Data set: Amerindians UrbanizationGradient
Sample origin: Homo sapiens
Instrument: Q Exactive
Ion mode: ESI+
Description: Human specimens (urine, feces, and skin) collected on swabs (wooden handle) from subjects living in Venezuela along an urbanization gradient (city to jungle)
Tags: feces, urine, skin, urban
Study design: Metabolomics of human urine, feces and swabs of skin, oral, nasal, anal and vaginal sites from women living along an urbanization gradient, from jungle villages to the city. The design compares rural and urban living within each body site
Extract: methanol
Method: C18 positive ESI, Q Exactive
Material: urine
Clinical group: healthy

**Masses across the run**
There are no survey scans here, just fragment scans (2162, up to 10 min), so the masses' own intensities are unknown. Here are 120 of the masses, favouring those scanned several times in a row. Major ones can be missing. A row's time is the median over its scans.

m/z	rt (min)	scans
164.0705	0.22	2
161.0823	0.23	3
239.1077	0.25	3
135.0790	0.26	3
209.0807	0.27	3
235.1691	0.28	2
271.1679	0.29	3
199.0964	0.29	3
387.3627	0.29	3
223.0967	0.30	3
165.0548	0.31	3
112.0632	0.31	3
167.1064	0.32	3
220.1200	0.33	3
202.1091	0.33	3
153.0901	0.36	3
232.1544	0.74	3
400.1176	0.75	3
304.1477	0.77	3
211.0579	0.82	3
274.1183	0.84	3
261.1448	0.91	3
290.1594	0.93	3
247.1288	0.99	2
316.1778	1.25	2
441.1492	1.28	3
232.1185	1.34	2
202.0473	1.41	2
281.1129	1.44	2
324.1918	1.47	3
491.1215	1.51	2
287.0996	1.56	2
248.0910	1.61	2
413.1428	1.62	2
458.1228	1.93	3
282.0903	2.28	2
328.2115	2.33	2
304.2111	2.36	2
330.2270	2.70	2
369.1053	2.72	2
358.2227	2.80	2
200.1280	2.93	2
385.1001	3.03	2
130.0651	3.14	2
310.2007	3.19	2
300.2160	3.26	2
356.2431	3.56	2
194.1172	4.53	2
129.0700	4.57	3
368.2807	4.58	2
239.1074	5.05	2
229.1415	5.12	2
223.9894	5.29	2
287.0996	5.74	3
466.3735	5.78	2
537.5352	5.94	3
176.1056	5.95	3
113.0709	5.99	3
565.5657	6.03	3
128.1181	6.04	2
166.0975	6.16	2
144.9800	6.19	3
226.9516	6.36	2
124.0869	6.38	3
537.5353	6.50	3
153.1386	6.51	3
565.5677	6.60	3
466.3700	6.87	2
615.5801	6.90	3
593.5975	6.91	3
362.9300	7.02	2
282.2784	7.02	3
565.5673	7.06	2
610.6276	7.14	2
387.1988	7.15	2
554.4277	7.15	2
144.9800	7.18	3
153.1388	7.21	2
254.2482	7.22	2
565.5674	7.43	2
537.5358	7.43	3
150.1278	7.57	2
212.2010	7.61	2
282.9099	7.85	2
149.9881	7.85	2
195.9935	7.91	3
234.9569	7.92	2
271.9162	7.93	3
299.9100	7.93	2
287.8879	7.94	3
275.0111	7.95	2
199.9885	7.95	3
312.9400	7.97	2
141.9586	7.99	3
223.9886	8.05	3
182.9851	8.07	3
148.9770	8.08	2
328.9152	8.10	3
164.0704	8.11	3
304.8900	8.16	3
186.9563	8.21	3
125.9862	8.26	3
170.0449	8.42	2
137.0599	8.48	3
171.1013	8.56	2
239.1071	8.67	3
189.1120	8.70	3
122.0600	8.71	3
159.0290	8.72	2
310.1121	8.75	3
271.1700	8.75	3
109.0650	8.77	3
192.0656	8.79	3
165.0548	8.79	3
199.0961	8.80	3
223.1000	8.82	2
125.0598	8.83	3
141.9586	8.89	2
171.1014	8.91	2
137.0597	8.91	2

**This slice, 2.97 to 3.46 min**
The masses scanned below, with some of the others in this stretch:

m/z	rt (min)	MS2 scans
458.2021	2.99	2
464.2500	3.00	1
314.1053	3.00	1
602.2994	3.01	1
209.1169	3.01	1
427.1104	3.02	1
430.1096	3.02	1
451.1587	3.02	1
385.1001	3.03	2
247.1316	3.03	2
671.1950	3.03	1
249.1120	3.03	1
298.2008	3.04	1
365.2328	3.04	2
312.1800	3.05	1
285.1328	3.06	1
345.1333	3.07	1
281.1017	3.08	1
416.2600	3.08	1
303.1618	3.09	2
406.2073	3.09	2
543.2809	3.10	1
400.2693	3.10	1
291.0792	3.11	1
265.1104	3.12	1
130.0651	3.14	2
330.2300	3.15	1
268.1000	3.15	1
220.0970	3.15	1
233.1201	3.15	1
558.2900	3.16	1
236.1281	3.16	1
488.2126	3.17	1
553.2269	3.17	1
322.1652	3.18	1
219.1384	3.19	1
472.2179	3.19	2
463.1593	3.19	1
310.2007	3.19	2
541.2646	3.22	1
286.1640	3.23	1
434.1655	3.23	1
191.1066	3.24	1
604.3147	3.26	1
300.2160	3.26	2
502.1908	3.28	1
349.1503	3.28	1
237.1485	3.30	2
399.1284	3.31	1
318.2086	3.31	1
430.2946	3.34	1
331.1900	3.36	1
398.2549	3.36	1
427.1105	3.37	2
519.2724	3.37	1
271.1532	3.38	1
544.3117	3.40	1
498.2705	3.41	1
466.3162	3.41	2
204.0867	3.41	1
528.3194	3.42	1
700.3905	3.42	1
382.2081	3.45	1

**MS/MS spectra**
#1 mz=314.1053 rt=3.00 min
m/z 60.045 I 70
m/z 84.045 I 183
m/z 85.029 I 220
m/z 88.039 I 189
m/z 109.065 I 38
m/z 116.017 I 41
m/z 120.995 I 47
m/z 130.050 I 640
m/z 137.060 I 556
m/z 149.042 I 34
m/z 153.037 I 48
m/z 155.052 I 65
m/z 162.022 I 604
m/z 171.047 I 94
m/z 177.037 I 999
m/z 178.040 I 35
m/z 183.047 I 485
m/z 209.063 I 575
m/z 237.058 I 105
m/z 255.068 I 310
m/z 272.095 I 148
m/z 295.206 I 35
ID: Likely formula C14H19NO5S ([M+H]+, ion C14H20NO5S+). Class: Carboxylic acids and derivatives.
Peaks: 272.095 C12H18NO4S+ (C2H2O lost); 255.068 C12H15O4S+ (C2H5NO lost); 237.058 C12H13O3S+ (C2H7NO2 lost); 209.063 C11H13O2S+ (C3H7NO3 lost); 183.047 C9H11O2S+ (C5H9NO3 lost); 177.037 C10H9OS+ (C4H11NO4 lost); 171.047 C8H11O2S+ (C6H9NO3 lost); 162.022 C5H8NO3S+ (C9H12O2 lost); 155.052 C8H11OS+ (C6H9NO4 lost); 153.037 C8H9OS+ (C6H11NO4 lost); 137.060 C8H9O2+ (C6H11NO3S lost); 130.050 C5H8NO3+ (C9H12O2S lost); 120.995 C3H5O3S+ (C11H15NO2 lost); 116.017 C4H6NOS+ (C10H14O4 lost); 88.039 C3H6NO2+; 85.029 C4H5O2+; 84.045 C4H6NO+; 60.045 C2H6NO+

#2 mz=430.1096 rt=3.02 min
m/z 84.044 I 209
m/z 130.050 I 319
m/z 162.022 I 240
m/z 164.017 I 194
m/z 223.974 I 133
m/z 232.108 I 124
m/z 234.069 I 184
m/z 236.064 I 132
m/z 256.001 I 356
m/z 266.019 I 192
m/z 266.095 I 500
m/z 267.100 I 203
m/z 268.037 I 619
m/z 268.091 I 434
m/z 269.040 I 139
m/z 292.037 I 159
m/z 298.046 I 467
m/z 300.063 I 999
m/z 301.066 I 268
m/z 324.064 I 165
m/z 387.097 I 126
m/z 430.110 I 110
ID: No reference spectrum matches. Candidate ion formulas, none certain: C17H24N3O6S2+ 0.30. Fragments with one fitting formula: 130.050 C5H8NO3+, 84.044 C4H6NO+.

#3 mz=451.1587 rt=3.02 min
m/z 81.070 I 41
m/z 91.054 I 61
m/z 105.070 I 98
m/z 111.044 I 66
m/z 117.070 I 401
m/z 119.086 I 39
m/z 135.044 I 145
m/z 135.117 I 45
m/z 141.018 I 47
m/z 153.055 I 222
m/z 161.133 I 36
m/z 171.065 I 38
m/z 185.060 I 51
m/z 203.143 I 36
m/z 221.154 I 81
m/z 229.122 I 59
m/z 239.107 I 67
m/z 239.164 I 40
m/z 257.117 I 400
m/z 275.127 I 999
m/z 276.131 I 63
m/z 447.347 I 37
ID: Likely formula C20H28O10 ([M+Na]+, ion C20H28NaO10+). This ion alone may not settle the call.
Peaks: 275.127 C16H19O4+ (C4H9NaO6 lost); 257.117 C16H17O3+; 239.107 C16H15O2+; 229.122 C15H17O2+; 221.154 C14H21O2+; 185.060 C12H9O2+; 153.055 C8H9O3+; 141.018 C6H5O4+; 135.117 C10H15+; 135.044 C8H7O2+; 117.070 C9H9+; 111.044 C6H7O2+; 105.070 C8H9+; 91.054 C7H7+; 81.070 C6H9+

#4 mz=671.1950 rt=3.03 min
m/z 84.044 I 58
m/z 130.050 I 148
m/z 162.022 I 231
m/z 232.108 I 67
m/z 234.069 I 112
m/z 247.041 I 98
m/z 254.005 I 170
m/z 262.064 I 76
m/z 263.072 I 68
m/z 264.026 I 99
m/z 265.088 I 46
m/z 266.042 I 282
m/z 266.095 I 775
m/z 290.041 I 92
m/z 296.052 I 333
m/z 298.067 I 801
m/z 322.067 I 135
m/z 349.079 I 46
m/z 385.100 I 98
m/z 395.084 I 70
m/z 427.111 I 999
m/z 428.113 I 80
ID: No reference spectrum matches. No formula scored well. Fragments with one fitting formula: 130.050 C5H8NO3+, 84.044 C4H6NO+.

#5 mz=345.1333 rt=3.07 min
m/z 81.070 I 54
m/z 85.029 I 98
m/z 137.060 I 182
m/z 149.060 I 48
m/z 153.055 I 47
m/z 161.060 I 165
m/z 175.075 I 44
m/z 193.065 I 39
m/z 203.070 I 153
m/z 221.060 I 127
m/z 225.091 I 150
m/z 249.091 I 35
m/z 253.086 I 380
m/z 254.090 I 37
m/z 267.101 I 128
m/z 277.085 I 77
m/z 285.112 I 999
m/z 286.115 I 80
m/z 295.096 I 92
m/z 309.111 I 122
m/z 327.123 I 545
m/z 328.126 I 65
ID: Likely formula C19H20O6 ([M+H]+, ion C19H21O6+).
Peaks: 327.123 C19H19O5+ (H2O lost); 309.111 C19H17O4+ (2 H2O lost); 295.096 C18H15O4+; 285.112 C17H17O4+ (C2H4O2 lost); 277.085 C18H13O3+; 267.101 C17H15O3+ (C2H6O3 lost); 253.086 C16H13O3+ (C3H8O3 lost); 225.091 C15H13O2+ (C4H8O4 lost); 203.070 C12H11O3+ (C7H10O3 lost); 175.075 C11H11O2+ (C8H10O4 lost); 161.060 C10H9O2+ (C9H12O4 lost); 153.055 C8H9O3+ (C11H12O3 lost); 149.060 C9H9O2+ (C10H12O4 lost); 137.060 C8H9O2+; 85.029 C4H5O2+; 81.070 C6H9+

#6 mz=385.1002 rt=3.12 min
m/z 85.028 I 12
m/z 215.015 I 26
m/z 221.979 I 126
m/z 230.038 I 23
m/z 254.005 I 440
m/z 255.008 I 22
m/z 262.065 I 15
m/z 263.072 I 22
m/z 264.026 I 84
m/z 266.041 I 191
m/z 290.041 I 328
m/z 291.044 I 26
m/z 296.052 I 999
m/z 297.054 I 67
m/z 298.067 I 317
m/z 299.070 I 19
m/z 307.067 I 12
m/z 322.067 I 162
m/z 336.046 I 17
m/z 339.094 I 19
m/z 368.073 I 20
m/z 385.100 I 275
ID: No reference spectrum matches. Candidate ion formulas, none certain: C12H22N2O10P+ 0.73. The first would be C12H21N2O10P as [M+H]+. Assuming C12H22N2O10P+: fragment formulas: 322.067 C11H17NO8P+, 298.067 C9H17NO8P+, 296.052 C9H15NO8P+, 290.041 C10H13NO7P+, 266.041 C8H13NO7P+, 264.026 C8H11NO7P+, 254.005 C6H9NO8P+, 221.979 C5H5NO7P+.

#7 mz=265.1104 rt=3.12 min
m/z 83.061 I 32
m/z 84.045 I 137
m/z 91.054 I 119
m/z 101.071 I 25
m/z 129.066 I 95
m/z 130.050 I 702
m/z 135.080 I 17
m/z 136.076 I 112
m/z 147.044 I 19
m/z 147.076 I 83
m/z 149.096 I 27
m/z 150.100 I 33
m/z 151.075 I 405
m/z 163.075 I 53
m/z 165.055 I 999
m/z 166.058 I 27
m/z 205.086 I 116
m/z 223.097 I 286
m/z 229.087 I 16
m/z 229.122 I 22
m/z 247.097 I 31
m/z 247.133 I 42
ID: Ion formula C11H21O5S+; adduct and structure open. This ion alone may not settle the call.
Peaks: 165.055 C9H9O3+; 163.075 C10H11O2+; 151.075 C9H11O2+; 91.054 C7H7+

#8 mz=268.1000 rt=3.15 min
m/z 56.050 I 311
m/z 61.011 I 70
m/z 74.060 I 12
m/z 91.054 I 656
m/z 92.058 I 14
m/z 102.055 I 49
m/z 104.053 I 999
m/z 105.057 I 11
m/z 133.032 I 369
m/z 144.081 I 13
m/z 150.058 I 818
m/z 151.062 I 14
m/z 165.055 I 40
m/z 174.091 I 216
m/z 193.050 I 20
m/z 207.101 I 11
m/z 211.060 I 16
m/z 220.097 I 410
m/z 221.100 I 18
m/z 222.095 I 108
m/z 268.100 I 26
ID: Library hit: CSCCC(NC(=O)Cc1ccccc1)C(=O)O; C13H17NO3S; [M+H]+.
Peaks: 268.100 C13H18NO3S+ precursor; 222.095 C12H16NOS+ (CH2O2 lost); 220.097 C12H14NO3+ (CH4S lost); 174.091 C11H12NO+ (C2H6O2S lost); 150.058 C5H12NO2S+ from *NC(CCSC)C(=O)O; 144.081 C10H10N+ (C3H8O3S lost); 133.032 C5H9O2S+ from *C(CCSC)C(=O)O; 104.053 C4H10NS+ (C9H8O3 lost); 102.055 C4H8NO2+ (C9H10OS lost); 91.054 C7H7+ benzyl/tropylium; 74.060 C3H8NO+ (C10H10O2S lost); 61.011 C2H5S+; 56.050 C3H6N+

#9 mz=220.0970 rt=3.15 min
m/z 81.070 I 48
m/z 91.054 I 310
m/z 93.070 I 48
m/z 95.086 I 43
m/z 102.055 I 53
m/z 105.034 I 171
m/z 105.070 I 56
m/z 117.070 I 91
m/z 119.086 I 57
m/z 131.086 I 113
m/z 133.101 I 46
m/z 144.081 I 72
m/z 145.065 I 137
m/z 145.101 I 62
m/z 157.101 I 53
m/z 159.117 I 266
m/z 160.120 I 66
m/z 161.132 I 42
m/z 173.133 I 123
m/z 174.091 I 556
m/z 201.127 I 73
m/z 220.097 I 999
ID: Ion formula C12H14NO3+; adduct and structure open.
Peaks: 220.097 C12H14NO3+ precursor; 174.091 C11H12NO+ (CH2O2 lost); 145.101 C11H13+ (CHNO3 lost); 145.065 C10H9O+ (C2H5NO2 lost); 144.081 C10H10N+ (C2H4O3 lost); 133.101 C10H13+ (C2HNO3 lost); 131.086 C10H11+ (C2H3NO3 lost); 119.086 C9H11+ (C3H3NO3 lost); 117.070 C9H9+ (C3H5NO3 lost); 105.070 C8H9+ (C4H5NO3 lost); 105.034 C7H5O+ (C5H9NO2 lost); 102.055 C4H8NO2+ (C8H6O lost); 95.086 C7H11+ (C5H3NO3 lost); 93.070 C7H9+ (C5H5NO3 lost); 91.054 C7H7+ (C5H7NO3 lost); 81.070 C6H9+ (C6H5NO3 lost)

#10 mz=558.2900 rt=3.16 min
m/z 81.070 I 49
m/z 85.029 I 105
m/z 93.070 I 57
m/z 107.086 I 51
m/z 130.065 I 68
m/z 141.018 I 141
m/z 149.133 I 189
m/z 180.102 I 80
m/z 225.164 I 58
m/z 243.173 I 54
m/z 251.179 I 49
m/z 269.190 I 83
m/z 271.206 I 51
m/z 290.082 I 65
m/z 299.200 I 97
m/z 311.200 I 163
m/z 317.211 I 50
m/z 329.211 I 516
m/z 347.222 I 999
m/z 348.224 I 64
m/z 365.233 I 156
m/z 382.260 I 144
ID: Likely formula C27H40O11 ([M+NH4]+, ion C27H44NO11+). Class: Steroids and steroid derivatives.
Peaks: 382.260 C21H36NO5+ (C6H8O6 lost); 365.233 C21H33O5+ (C6H11NO6 lost); 347.222 C21H31O4+; 329.211 C21H29O3+; 317.211 C20H29O3+; 299.200 C20H27O2+; 290.082 C18H12NO3+; 271.206 C19H27O+; 269.190 C19H25O+; 251.179 C19H23+; 243.173 C17H23O+; 225.164 C17H21+; 180.102 C10H14NO2+; 149.133 C11H17+; 141.018 C6H5O4+; 107.086 C8H11+; 93.070 C7H9+; 85.029 C4H5O2+; 81.070 C6H9+
Structure candidates for C27H40O11 [M+NH4]+, most likely first: 0.30 CC12CCC(OC3OC(C(=O)O)C(O)C(O)C3O)CC1CCC1C2C(=O)CC2(C)C1CCC2(O)C(=O)CO; 0.19 CC12CCC(O)CC1CCC1C2C(=O)CC2(C)C1CCC2(O)C(=O)COC1OC(C(=O)O)C(O)C(O)C1O; 0.51 other

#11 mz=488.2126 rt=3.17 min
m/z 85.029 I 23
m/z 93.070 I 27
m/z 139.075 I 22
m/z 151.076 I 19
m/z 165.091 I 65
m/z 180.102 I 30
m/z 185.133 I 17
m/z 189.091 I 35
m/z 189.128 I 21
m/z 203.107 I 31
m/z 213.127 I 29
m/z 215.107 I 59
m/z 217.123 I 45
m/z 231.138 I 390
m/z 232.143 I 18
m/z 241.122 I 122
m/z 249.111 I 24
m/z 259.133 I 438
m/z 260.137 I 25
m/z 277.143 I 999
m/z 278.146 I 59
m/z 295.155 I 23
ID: Likely formula C22H30O11 ([M+NH4]+, ion C22H34NO11+).
Peaks: 277.143 C16H21O4+; 259.133 C16H19O3+; 241.122 C16H17O2+; 231.138 C15H19O2+; 217.123 C14H17O2+; 215.107 C14H15O2+; 165.091 C10H13O2+

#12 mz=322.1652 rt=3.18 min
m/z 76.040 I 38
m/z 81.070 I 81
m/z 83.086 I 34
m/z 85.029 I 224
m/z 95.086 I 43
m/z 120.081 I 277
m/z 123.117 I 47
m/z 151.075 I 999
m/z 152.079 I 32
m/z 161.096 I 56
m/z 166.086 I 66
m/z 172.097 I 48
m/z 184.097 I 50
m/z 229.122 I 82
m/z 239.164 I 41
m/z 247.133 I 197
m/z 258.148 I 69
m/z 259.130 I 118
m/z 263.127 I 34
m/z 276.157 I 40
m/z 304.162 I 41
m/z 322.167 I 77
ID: Likely formula C17H23NO5 ([M+H]+, ion C17H24NO5+). Class: Carboxylic acids and derivatives.
Peaks: 322.167 C17H24NO5+ precursor; 258.148 C16H20NO2+ (CH2O2 + H2O lost); 247.133 C15H19O3+ (C2H5NO2 lost); 239.164 C14H23O3+ (C3HNO2 lost); 229.122 C15H17O2+ (C2H7NO3 lost); 184.097 C9H14NO3+ (C8H10O2 lost); 172.097 C8H14NO3+ (C9H10O2 lost); 166.086 C9H12NO2+ (C8H12O3 lost); 161.096 C11H13O+ (C6H11NO4 lost); 151.075 C9H11O2+ (C8H13NO3 lost); 123.117 C9H15+ (C8H9NO5 lost); 120.081 C8H10N+; 95.086 C7H11+; 85.029 C4H5O2+; 81.070 C6H9+
Structure candidates for C17H23NO5 [M+H]+, most likely first: 0.18 Cc1c(O)cc2c(c1C)OC(C)(CCC(=O)NCC(=O)O)CC2 (in silico); 0.82 other

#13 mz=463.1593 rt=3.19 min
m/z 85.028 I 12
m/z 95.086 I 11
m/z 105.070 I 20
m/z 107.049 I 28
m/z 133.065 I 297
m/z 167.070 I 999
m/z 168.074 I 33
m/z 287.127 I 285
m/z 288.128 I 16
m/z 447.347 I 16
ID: Ion formula probably C23H27O10+.
Peaks: 287.127 C17H19O4+ (C6H8O6 lost); 167.070 C9H11O3+; 133.065 C9H9O+

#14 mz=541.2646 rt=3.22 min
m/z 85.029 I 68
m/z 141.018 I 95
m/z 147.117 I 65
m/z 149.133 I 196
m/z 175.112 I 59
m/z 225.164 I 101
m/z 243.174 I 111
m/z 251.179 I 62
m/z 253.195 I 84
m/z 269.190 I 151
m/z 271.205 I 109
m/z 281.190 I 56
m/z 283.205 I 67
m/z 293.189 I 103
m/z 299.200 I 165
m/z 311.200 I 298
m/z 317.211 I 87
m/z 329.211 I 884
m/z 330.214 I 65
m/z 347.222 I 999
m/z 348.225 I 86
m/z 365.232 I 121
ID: Comes out with scan 10, and the two masses fit one molecule, C27H40O11, as [M+NH4]+ there and [M+H]+ here. [M+H]+ of C27H40O11; a weak lead is CC12CCC(OC3OC(C(=O)O)C(O)C(O)C3O)CC1CCC1C2C(=O)CC2(C)C1CCC2(O)C(=O)CO or something close to it. Class: Steroids and steroid derivatives.
Peaks: 365.232 C21H33O5+ (C6H8O6 lost); 347.222 C21H31O4+ (C6H10O7 lost); 329.211 C21H29O3+; 317.211 C20H29O3+; 311.200 C21H27O2+; 299.200 C20H27O2+; 293.189 C21H25O+; 283.205 C20H27O+; 281.190 C20H25O+; 271.205 C19H27O+; 269.190 C19H25O+; 253.195 C19H25+; 251.179 C19H23+; 243.174 C17H23O+; 225.164 C17H21+; 175.112 C12H15O+; 149.133 C11H17+; 147.117 C11H15+; 141.018 C6H5O4+; 85.029 C4H5O2+
Structure candidates for C27H40O11 [M+H]+, most likely first: 0.33 CC12CCC(OC3OC(C(=O)O)C(O)C(O)C3O)CC1CCC1C2C(=O)CC2(C)C1CCC2(O)C(=O)CO; 0.23 CC12CCC(O)CC1CCC1C2C(=O)CC2(C)C1CCC2(O)C(=O)COC1OC(C(=O)O)C(O)C(O)C1O; 0.44 other

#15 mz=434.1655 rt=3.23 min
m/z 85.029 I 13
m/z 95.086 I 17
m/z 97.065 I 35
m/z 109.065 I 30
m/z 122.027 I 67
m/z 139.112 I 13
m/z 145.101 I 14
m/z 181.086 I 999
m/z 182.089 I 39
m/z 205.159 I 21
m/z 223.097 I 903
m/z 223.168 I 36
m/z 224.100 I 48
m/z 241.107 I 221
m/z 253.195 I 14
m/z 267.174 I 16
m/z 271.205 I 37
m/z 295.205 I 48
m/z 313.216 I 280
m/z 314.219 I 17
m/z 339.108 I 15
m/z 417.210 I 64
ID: Likely formula C18H24O11 ([M+NH4]+, ion C18H28NO11+).
Peaks: 241.107 C12H17O5+ (C6H11NO6 lost); 223.097 C12H15O4+; 181.086 C10H13O3+

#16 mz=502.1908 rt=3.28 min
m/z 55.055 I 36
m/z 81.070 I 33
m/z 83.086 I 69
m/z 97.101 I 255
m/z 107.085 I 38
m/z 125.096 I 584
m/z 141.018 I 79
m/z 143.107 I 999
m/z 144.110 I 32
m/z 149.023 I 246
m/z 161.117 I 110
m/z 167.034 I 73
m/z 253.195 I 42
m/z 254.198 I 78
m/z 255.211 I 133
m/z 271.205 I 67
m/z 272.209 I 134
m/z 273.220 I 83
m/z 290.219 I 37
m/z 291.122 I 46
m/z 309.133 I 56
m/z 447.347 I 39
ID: Likely formula C22H28O12 ([M+NH4]+, ion C22H32NO12+).
Peaks: 309.133 C16H21O6+ (C6H11NO6 lost); 291.122 C16H19O5+; 273.220 C19H29O+; 271.205 C19H27O+; 255.211 C19H27+; 253.195 C19H25+; 167.034 C8H7O4+; 161.117 C8H17O3+; 149.023 C8H5O3+; 143.107 C8H15O2+; 141.018 C6H5O4+; 125.096 C8H13O+; 97.101 C7H13+; 83.086 C6H11+

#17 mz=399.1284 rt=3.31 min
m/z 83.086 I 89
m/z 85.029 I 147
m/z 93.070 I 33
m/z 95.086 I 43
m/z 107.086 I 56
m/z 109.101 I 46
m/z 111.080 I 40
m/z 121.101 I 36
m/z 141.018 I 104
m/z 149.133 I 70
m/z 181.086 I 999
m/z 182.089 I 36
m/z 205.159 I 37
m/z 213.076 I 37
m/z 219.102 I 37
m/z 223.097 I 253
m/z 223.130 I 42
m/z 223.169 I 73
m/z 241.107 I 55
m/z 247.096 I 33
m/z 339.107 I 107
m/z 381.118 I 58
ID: Ion formula C18H23O10+; adduct and structure open.
Peaks: 381.118 C18H21O9+ (H2O lost); 339.107 C16H19O8+ (C2H4O2 lost); 241.107 C12H17O5+ (C6H6O5 lost); 223.097 C12H15O4+ (C6H8O6 lost); 181.086 C10H13O3+; 149.133 C11H17+; 141.018 C6H5O4+; 109.101 C8H13+; 107.086 C8H11+; 95.086 C7H11+; 85.029 C4H5O2+; 83.086 C6H11+

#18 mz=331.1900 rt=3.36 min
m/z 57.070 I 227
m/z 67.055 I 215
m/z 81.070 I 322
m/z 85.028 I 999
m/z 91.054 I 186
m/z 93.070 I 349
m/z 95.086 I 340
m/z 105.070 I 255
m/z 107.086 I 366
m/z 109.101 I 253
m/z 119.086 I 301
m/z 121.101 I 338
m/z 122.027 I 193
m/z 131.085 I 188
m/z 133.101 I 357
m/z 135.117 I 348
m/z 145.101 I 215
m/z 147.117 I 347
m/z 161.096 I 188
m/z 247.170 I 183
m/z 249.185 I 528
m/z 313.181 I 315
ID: Ion formula C20H27O4+; adduct and structure open.
Peaks: 313.181 C20H25O3+ (H2O lost); 249.185 C16H25O2+ (C4H2O2 lost); 247.170 C16H23O2+ (C4H4O2 lost); 161.096 C11H13O+ (C9H14O3 lost); 147.117 C11H15+ (C9H12O4 lost); 145.101 C11H13+ (C9H14O4 lost); 135.117 C10H15+ (C10H12O4 lost); 133.101 C10H13+ (C10H14O4 lost); 131.085 C10H11+; 121.101 C9H13+; 119.086 C9H11+; 109.101 C8H13+; 107.086 C8H11+; 105.070 C8H9+; 95.086 C7H11+; 93.070 C7H9+; 91.054 C7H7+; 85.028 C4H5O2+; 81.070 C6H9+; 67.055 C5H7+; 57.070 C4H9+

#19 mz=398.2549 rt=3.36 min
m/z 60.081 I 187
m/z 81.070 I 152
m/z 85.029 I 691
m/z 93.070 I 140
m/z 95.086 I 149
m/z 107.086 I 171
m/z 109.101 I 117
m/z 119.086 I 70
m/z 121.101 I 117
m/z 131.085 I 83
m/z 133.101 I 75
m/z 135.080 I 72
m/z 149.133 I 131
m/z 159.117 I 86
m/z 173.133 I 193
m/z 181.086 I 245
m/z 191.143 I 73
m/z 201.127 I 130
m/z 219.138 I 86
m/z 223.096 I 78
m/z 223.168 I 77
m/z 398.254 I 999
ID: CAR 14:3;O2, C21H35NO6, [M+H]+; acylcarnitine by its class-specific fragments.
Peaks: 398.254 C21H36NO6+ precursor; 223.168 C14H23O2+ (C7H13NO4 lost); 223.096 C12H15O4+ (C9H21NO2 lost); 219.138 C14H19O2+ (C7H17NO4 lost); 201.127 C14H17O+; 191.143 C13H19O+; 181.086 C10H13O3+; 173.133 C13H17+; 159.117 C12H15+; 149.133 C11H17+; 135.080 C9H11O+; 133.101 C10H13+; 131.085 C10H11+; 121.101 C9H13+; 119.086 C9H11+; 109.101 C8H13+; 107.086 C8H11+; 95.086 C7H11+; 93.070 C7H9+; 85.029 C4H5O2+; 81.070 C6H9+; 60.081 C3H10N+

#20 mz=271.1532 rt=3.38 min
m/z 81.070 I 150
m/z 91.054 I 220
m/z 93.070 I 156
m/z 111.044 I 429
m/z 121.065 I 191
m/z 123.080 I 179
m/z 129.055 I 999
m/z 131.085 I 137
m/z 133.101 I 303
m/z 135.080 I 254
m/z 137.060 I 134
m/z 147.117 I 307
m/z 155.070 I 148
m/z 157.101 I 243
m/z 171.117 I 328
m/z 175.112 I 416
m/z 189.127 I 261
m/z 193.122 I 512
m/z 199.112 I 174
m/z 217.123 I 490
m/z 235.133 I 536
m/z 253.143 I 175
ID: Ion formula C14H23O5+; adduct and structure open.
Peaks: 253.143 C14H21O4+ (H2O lost); 235.133 C14H19O3+ (2 H2O lost); 217.123 C14H17O2+ (3 H2O lost); 199.112 C14H15O+; 193.122 C12H17O2+ (C2H6O3 lost); 189.127 C13H17O+; 175.112 C12H15O+; 171.117 C13H15+; 157.101 C12H13+; 155.070 C8H11O3+ (C6H12O2 lost); 147.117 C11H15+ (C3H8O5 lost); 137.060 C8H9O2+ (C6H14O3 lost); 135.080 C9H11O+ (C5H12O4 lost); 133.101 C10H13+ (C4H10O5 lost); 131.085 C10H11+; 129.055 C6H9O3+ (C8H14O2 lost); 123.080 C8H11O+ (C6H12O4 lost); 121.065 C8H9O+ (C6H14O4 lost); 111.044 C6H7O2+ (C8H16O3 lost); 93.070 C7H9+ (C7H14O5 lost); 91.054 C7H7+ (C7H16O5 lost); 81.070 C6H9+ (C8H14O5 lost)

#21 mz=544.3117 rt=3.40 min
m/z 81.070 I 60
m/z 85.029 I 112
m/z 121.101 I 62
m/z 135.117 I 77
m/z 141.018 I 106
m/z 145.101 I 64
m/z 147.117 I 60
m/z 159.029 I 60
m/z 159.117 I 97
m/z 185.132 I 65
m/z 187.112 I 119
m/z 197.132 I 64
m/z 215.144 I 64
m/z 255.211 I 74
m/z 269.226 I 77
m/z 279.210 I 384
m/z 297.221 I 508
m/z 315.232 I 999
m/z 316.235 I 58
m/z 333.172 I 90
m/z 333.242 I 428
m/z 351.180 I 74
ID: Likely formula C27H42O10 ([M+NH4]+, ion C27H46NO10+). Class: Steroids and steroid derivatives.
Peaks: 351.180 C19H27O6+ (C8H19NO4 lost); 333.242 C21H33O3+; 315.232 C21H31O2+; 297.221 C21H29O+; 279.210 C21H27+; 269.226 C20H29+; 255.211 C19H27+; 215.144 C15H19O+; 197.132 C15H17+; 187.112 C13H15O+; 185.132 C14H17+; 159.117 C12H15+; 159.029 C6H7O5+; 147.117 C11H15+; 145.101 C11H13+; 141.018 C6H5O4+; 135.117 C10H15+; 121.101 C9H13+; 85.029 C4H5O2+; 81.070 C6H9+

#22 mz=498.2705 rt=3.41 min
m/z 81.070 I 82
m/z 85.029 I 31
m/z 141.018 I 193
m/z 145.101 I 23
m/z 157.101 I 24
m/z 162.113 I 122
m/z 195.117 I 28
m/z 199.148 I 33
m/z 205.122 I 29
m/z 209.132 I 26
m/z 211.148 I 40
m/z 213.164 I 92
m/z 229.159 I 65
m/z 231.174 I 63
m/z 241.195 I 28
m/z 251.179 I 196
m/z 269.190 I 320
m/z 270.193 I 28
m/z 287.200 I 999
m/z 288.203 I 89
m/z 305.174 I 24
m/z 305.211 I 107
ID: Likely formula C25H36O9 ([M+NH4]+, ion C25H40NO9+). Class: Steroids and steroid derivatives.
Peaks: 305.211 C19H29O3+ (C6H11NO6 lost); 287.200 C19H27O2+; 269.190 C19H25O+; 251.179 C19H23+; 231.174 C16H23O+; 229.159 C16H21O+; 213.164 C16H21+; 162.113 C7H16NO3+; 141.018 C6H5O4+; 81.070 C6H9+
Structure candidates for C25H36O9 [M+NH4]+, most likely first: 0.10 11-Oxo-androsterone glucuronide, CC12CC(=O)C3C(CCC4CC(OC5OC(C(=O)O)C(O)C(O)C5O)CCC43C)C1CCC2=O; 0.90 other

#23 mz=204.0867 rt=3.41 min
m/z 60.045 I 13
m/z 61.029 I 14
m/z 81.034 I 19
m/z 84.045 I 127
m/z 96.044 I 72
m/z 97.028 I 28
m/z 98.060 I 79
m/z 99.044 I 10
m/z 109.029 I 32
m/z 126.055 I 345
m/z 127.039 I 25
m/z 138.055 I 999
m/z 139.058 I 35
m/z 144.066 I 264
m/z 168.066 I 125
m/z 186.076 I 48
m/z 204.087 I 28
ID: Ion formula C8H14NO5+; adduct and structure open.
Peaks: 204.087 C8H14NO5+ precursor; 186.076 C8H12NO4+ (H2O lost); 168.066 C8H10NO3+ (2 H2O lost); 144.066 C6H10NO3+ (C2H4O2 lost); 138.055 C7H8NO2+; 126.055 C6H8NO2+ (C2H6O3 lost); 98.060 C5H8NO+ (C3H6O4 lost); 96.044 C5H6NO+ (C3H8O4 lost); 84.045 C4H6NO+ (C4H8O4 lost)

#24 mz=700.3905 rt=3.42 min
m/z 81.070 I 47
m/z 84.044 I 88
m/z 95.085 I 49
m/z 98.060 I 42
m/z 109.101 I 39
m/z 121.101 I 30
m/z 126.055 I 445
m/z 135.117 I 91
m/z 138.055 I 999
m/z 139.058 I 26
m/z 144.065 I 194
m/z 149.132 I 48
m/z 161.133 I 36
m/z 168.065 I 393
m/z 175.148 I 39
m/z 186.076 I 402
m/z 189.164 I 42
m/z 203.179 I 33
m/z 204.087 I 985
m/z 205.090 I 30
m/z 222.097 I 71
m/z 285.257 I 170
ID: Ion formula C35H58NO13+; adduct and structure open.
Peaks: 285.257 C21H33+; 222.097 C8H16NO6+; 204.087 C8H14NO5+; 189.164 C14H21+; 186.076 C8H12NO4+; 168.065 C8H10NO3+; 149.132 C11H17+; 144.065 C6H10NO3+; 138.055 C7H8NO2+; 135.117 C10H15+; 126.055 C6H8NO2+; 98.060 C5H8NO+; 95.085 C7H11+; 84.044 C4H6NO+; 81.070 C6H9+

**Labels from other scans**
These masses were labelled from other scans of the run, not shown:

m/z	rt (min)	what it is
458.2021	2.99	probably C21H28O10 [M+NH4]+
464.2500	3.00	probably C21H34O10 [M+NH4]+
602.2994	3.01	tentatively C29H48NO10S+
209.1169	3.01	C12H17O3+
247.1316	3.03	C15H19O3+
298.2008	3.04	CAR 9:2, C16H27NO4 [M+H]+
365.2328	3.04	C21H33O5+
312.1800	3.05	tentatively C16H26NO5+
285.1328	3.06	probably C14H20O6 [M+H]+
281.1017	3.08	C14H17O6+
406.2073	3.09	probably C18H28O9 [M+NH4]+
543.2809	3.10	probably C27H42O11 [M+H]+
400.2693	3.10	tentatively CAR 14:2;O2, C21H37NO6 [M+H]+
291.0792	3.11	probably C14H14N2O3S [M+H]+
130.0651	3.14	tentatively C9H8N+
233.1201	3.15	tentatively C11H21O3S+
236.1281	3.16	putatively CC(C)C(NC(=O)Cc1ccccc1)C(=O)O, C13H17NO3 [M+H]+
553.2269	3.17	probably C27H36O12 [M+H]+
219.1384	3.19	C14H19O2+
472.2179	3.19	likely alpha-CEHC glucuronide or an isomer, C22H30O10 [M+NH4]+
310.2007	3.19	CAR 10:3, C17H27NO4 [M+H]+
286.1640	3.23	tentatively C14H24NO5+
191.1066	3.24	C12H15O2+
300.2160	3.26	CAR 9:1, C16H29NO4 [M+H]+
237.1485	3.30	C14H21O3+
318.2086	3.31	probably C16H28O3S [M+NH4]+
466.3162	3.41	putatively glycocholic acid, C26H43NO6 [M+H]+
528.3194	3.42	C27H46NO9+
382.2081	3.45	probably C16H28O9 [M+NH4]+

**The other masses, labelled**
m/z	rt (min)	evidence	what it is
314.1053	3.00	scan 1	probably C14H19NO5S [M+H]+
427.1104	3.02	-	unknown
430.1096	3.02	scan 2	unknown
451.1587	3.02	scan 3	probably C20H28O10 [M+Na]+
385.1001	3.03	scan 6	unknown
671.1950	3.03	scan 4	unknown
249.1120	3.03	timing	probably [M+H-2H2O]+ of the molecule that gives 285.1328 (C14H20O6)
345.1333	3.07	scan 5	probably C19H20O6 [M+H]+
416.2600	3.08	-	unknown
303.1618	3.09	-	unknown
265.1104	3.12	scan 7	probably C11H21O5S+
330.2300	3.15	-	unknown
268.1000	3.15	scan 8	putatively CSCCC(NC(=O)Cc1ccccc1)C(=O)O, C13H17NO3S [M+H]+
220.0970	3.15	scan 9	C12H14NO3+
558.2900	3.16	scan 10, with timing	probably [M+NH4]+ of the molecule that gives 541.2646 (C27H40O11)
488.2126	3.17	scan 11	probably C22H30O11 [M+NH4]+
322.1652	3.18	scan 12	probably C17H23NO5 [M+H]+
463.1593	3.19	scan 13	tentatively C23H27O10+
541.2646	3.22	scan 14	tentatively CC12CCC(OC3OC(C(=O)O)C(O)C(O)C3O)CC1CCC1C2C(=O)CC2(C)C1CCC2(O)C(=O)CO or an isomer, C27H40O11 [M+H]+
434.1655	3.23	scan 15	probably C18H24O11 [M+NH4]+
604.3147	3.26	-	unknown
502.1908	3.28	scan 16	probably C22H28O12 [M+NH4]+
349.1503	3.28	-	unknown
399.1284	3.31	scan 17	C18H23O10+
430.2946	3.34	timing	probably [M+H-2H2O]+ of the molecule that gives 466.3162 (putatively glycocholic acid)
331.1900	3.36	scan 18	C20H27O4+
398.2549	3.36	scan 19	CAR 14:3;O2, C21H35NO6 [M+H]+
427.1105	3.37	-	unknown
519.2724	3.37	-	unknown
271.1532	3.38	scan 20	C14H23O5+
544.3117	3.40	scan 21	probably C27H42O10 [M+NH4]+
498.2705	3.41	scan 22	probably C25H36O9 [M+NH4]+
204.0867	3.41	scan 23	C8H14NO5+
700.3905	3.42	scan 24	C35H58NO13+

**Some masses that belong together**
- At 3.06 min, 2 masses probably come from one molecule, C14H20O6: 285.1328 [M+H]+ and 249.1120 [M+H-2H2O]+.
- At 3.22 min, 2 masses probably come from one molecule, tentatively CC12CCC(OC3OC(C(=O)O)C(O)C(O)C3O)CC1CCC1C2C(=O)CC2(C)C1CCC2(O)C(=O)CO or an isomer (C27H40O11): 541.2646 [M+H]+ and 558.2900 [M+NH4]+.
- At 3.41 min, 2 masses probably come from one molecule, putatively glycocholic acid (C26H43NO6): 466.3162 [M+H]+ and 430.2946 [M+H-2H2O]+.